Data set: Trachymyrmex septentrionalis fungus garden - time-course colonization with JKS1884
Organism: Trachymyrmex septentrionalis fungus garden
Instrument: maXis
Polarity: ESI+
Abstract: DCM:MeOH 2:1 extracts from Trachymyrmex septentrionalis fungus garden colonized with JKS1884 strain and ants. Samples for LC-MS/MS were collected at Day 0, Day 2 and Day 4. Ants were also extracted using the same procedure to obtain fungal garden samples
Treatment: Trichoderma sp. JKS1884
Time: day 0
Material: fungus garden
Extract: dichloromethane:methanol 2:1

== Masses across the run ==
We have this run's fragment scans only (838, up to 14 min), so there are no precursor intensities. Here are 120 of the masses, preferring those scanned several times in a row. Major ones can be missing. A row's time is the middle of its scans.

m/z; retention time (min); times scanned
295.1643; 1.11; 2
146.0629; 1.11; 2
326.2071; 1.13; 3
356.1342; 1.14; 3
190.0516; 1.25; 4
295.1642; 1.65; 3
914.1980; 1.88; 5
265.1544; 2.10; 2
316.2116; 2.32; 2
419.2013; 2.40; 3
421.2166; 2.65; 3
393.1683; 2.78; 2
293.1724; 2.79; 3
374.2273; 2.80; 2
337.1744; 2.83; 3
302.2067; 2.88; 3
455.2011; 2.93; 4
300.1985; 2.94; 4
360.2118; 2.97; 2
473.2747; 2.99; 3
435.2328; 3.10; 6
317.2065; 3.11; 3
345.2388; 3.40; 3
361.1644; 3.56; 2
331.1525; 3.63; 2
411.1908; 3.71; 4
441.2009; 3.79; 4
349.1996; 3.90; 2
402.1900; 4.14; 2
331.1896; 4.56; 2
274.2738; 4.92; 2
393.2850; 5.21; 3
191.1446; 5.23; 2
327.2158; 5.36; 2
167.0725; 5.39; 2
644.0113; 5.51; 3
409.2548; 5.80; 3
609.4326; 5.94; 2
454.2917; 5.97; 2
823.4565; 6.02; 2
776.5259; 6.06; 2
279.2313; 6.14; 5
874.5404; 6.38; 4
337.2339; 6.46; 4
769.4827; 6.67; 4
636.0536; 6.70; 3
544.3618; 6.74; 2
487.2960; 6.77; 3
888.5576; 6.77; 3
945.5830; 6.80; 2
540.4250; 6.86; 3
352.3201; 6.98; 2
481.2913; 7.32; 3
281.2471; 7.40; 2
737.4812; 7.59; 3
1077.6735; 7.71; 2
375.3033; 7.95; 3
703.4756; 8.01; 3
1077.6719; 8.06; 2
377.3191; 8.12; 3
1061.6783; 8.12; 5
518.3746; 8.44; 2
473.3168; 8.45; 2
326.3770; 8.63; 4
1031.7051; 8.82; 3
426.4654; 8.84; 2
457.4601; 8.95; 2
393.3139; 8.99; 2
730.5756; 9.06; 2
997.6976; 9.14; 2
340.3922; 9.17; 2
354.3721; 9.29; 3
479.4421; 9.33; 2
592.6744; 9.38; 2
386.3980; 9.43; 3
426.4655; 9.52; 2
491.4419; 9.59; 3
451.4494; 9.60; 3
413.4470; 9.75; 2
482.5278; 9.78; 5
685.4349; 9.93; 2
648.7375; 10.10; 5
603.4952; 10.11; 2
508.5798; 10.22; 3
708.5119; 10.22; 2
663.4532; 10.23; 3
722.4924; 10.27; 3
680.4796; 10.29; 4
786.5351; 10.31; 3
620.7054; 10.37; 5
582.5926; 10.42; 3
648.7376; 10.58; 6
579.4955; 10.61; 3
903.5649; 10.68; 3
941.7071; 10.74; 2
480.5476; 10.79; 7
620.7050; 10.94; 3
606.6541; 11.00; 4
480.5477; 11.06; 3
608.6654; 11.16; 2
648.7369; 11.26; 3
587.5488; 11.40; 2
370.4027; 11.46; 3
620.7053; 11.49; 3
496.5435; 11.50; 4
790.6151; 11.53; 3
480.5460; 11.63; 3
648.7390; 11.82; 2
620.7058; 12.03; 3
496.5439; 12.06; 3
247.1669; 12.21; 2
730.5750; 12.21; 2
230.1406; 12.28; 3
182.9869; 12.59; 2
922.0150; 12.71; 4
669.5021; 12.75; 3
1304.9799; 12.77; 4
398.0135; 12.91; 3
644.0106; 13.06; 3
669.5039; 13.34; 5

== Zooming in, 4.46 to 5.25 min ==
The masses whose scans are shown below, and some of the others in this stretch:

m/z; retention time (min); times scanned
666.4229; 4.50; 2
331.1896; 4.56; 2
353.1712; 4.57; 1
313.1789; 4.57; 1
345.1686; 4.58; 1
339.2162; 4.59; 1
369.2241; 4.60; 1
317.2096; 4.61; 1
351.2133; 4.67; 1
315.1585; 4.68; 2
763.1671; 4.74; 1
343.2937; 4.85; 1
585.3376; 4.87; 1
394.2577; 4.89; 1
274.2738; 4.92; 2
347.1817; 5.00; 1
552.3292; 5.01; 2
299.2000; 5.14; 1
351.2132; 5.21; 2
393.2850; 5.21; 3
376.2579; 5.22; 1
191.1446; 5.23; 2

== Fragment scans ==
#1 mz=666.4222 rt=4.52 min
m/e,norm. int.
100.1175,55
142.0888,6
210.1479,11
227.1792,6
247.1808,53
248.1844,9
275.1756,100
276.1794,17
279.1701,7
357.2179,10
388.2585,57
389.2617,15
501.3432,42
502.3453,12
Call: C37H56N5O6+; most likely C37H55N5O6 as [M+H]+. No structure assigned. Confidence 0.81. Likely class: Carboxylic acids and derivatives.
Peak formulas, by exact mass: 210.1479 C10H18N4O+•; 227.1792 C17H23+; 247.1808 C15H23N2O+; 357.2179 C21H29N2O3+; 388.2585 C17H34N5O5+; 501.3432 C28H45N4O4+

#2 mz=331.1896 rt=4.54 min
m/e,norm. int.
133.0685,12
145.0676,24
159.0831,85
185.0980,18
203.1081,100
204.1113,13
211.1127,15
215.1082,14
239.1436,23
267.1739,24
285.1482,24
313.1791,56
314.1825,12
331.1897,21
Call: [M+H]+ of C20H26O4; probably 15-Hydroxy-7-oxodehydroabietic acid, CC(C)(O)c1ccc2c(c1)C(=O)CC1C(C)(C(=O)O)CCCC21C or a near isomer. Confidence 0.75. Likely class: Prenol lipids.
Possible structures for C20H26O4 [M+H]+ (probability): 47% 15-Hydroxy-7-oxodehydroabietic acid, CC(C)(O)c1ccc2c(c1)C(=O)CC1C(C)(C(=O)O)CCCC21C; 3% CC(CO)c1ccc2c(c1)C(=O)CC1C(C)(C(=O)O)CCCC21C (in silico); 50% not listed
Peak formulas, by exact mass: 185.0980 C13H13O+; 203.1081 C13H15O2+; 211.1127 C15H15O+; 215.1082 C14H15O2+; 239.1436 C17H19O+ (loss of C3H8O3); 267.1739 C19H23O+ (loss of CH2O2 + H2O); 285.1482 C18H21O3+ (loss of C2H6O); 331.1897 C20H27O4+ (precursor)

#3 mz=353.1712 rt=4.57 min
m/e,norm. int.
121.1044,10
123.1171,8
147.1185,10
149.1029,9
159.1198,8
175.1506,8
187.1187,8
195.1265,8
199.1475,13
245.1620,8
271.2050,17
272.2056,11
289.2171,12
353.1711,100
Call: Appears at about the same time as scan 2, and together they fit one molecule, C20H26O4, as [M+H]+ there and [M+Na]+ here. Without that clue: Small ions: 147.1185 C11H15+, 123.1171 C9H15+. Formula: undetermined. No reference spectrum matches.

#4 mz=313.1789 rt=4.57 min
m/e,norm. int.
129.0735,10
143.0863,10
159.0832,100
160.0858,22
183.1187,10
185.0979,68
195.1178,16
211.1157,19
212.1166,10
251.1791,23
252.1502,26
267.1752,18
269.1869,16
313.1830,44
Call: Appears at about the same time as scan 2, and the two masses fit one molecule, C20H26O4, as [M+H]+ there and [M+H-H2O]+ here. That would make the ion C20H25O3+.

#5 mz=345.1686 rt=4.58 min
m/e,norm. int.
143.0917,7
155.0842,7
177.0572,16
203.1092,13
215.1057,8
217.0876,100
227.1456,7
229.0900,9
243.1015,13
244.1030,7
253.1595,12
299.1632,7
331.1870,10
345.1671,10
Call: C20H25O5+; most likely C20H24O5 as [M+H]+. No structure assigned. A better scan would help confirm this. Confidence 0.75.
Peak formulas, by exact mass: 217.0876 C13H13O3+; 227.1456 C16H19O+; 243.1015 C15H15O3+; 253.1595 C18H21O+ (loss of C2H4O4)

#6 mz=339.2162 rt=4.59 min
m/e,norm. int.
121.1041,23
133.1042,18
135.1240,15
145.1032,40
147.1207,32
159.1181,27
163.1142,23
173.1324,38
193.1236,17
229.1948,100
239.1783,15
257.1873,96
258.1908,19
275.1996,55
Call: Ion formula C19H31O5+; adduct and structure open. A better scan would help confirm this. Much of the strong signal is not assigned to this ion.

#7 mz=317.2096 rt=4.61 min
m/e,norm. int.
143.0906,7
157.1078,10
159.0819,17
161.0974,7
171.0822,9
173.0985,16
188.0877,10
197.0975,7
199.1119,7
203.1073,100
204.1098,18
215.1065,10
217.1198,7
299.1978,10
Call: C20H29O3+; most likely C20H28O3 as [M+H]+. No structure assigned. Confidence 0.82.
Peak formulas, by exact mass: 159.0819 C11H11O+; 161.0974 C11H13O+; 171.0822 C12H11O+; 199.1119 C14H15O+; 203.1073 C13H15O2+; 215.1065 C14H15O2+

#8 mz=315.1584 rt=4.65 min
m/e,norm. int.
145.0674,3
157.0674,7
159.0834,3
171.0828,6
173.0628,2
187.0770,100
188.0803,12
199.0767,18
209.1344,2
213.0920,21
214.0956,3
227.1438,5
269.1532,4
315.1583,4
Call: Tentatively CC(=O)c1ccc2c(c1)C(=O)CC1C(C)(C(=O)O)CCCC21C (C19H22O4, [M+H]+). Confidence 0.60. Likely class: Prenol lipids.
Possible structures for C19H22O4 [M+H]+ (probability): 60% CC(=O)c1ccc2c(c1)C(=O)CC1C(C)(C(=O)O)CCCC21C; 40% not listed
Peak formulas, by exact mass: 187.0770 C12H11O2+; 199.0767 C13H11O2+; 213.0920 C14H13O2+; 227.1438 C16H19O+ (loss of C3H4O3); 315.1583 C19H23O4+ (precursor)

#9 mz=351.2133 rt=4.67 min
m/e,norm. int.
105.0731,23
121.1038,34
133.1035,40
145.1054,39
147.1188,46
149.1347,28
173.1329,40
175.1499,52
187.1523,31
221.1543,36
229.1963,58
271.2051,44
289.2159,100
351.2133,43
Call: Small ions: 173.1329 C13H17+. Formula: undetermined. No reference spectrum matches.

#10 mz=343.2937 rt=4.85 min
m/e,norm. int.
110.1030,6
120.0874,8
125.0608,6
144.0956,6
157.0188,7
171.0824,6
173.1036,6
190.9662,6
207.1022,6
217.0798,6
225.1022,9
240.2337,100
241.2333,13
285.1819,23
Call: Ion formula probably C19H39N2O3+. Confidence 0.89. Likely class: Carboxylic acids and derivatives.
Peak formulas, by exact mass: 125.0608 C7H9O2+; 240.2337 C15H30NO+

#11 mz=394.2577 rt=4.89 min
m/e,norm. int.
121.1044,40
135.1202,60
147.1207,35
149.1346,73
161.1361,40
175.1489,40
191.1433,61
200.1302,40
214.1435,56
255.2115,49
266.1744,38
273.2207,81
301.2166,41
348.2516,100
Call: Formula: undetermined. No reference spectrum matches.

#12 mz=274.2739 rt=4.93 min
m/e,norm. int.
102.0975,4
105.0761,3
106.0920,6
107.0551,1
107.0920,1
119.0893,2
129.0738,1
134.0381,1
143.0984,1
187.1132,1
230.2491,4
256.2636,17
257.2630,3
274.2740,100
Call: C16H36NO2+; most likely C16H35NO2 as [M+H]+. No structure assigned. Confidence 0.79.
Peak formulas, by exact mass: 230.2491 C14H32NO+ (loss of C2H4O); 256.2636 C16H34NO+ (loss of H2O); 274.2740 C16H36NO2+ (precursor)

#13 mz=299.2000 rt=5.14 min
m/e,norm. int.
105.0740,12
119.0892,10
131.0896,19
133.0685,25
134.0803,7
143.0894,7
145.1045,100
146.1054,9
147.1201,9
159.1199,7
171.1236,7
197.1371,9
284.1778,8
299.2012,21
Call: Ion formula C20H27O2+; adduct and structure open. A better scan would help confirm this. Much of the strong signal is not assigned to this ion.

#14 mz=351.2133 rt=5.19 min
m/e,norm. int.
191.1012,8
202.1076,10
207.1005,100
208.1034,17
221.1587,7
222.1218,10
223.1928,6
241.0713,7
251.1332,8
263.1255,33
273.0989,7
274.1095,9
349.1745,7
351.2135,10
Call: C18H32NaO5+; most likely C18H32O5 as [M+Na]+. No structure assigned. A better scan would help confirm this. Confidence 0.90.
Peak formulas, by exact mass: 207.1005 C10H16NaO3+; 263.1255 C13H20NaO4+ (loss of C5H12O); 351.2135 C18H32NaO5+ (precursor)

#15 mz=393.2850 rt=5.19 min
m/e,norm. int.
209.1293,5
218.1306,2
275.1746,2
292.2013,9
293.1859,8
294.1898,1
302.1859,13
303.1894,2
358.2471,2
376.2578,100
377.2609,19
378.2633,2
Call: Ion formula probably C21H37N4O3+. Another ion of the same compound would help confirm this.

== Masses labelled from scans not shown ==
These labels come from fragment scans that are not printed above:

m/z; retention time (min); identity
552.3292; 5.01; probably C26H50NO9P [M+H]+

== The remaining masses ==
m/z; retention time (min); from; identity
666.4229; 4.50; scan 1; probably C37H55N5O6 [M+H]+
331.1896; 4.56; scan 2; likely 15-Hydroxy-7-oxodehydroabietic acid or an isomer, C20H26O4 [M+H]+
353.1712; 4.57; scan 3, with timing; probably [M+Na]+ of the molecule that gives 331.1896 (likely 15-Hydroxy-7-oxodehydroabietic acid or an isomer)
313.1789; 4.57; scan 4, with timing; probably [M+H-H2O]+ of the molecule that gives 331.1896 (likely 15-Hydroxy-7-oxodehydroabietic acid or an isomer)
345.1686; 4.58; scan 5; probably C20H24O5 [M+H]+
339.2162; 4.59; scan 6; probably C19H31O5+ (the spectrum may be mixed)
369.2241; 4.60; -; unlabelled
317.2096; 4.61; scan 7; probably C20H28O3 [M+H]+
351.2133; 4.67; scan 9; unlabelled
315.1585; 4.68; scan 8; tentatively CC(=O)c1ccc2c(c1)C(=O)CC1C(C)(C(=O)O)CCCC21C, C19H22O4 [M+H]+
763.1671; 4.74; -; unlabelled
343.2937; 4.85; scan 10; tentatively C19H39N2O3+
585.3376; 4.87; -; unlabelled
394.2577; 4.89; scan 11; unlabelled
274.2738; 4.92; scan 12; probably C16H35NO2 [M+H]+
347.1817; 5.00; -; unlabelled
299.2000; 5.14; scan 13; probably C20H27O2+ (the spectrum may be mixed)
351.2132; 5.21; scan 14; probably C18H32O5 [M+Na]+
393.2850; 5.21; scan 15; tentatively C21H37N4O3+
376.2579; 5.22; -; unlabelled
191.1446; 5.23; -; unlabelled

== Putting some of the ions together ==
- At 4.56 min, 3 masses probably come from one molecule, likely 15-Hydroxy-7-oxodehydroabietic acid or an isomer (C20H26O4): 331.1896 [M+H]+, 353.1712 [M+Na]+ and 313.1789 [M+H-H2O]+.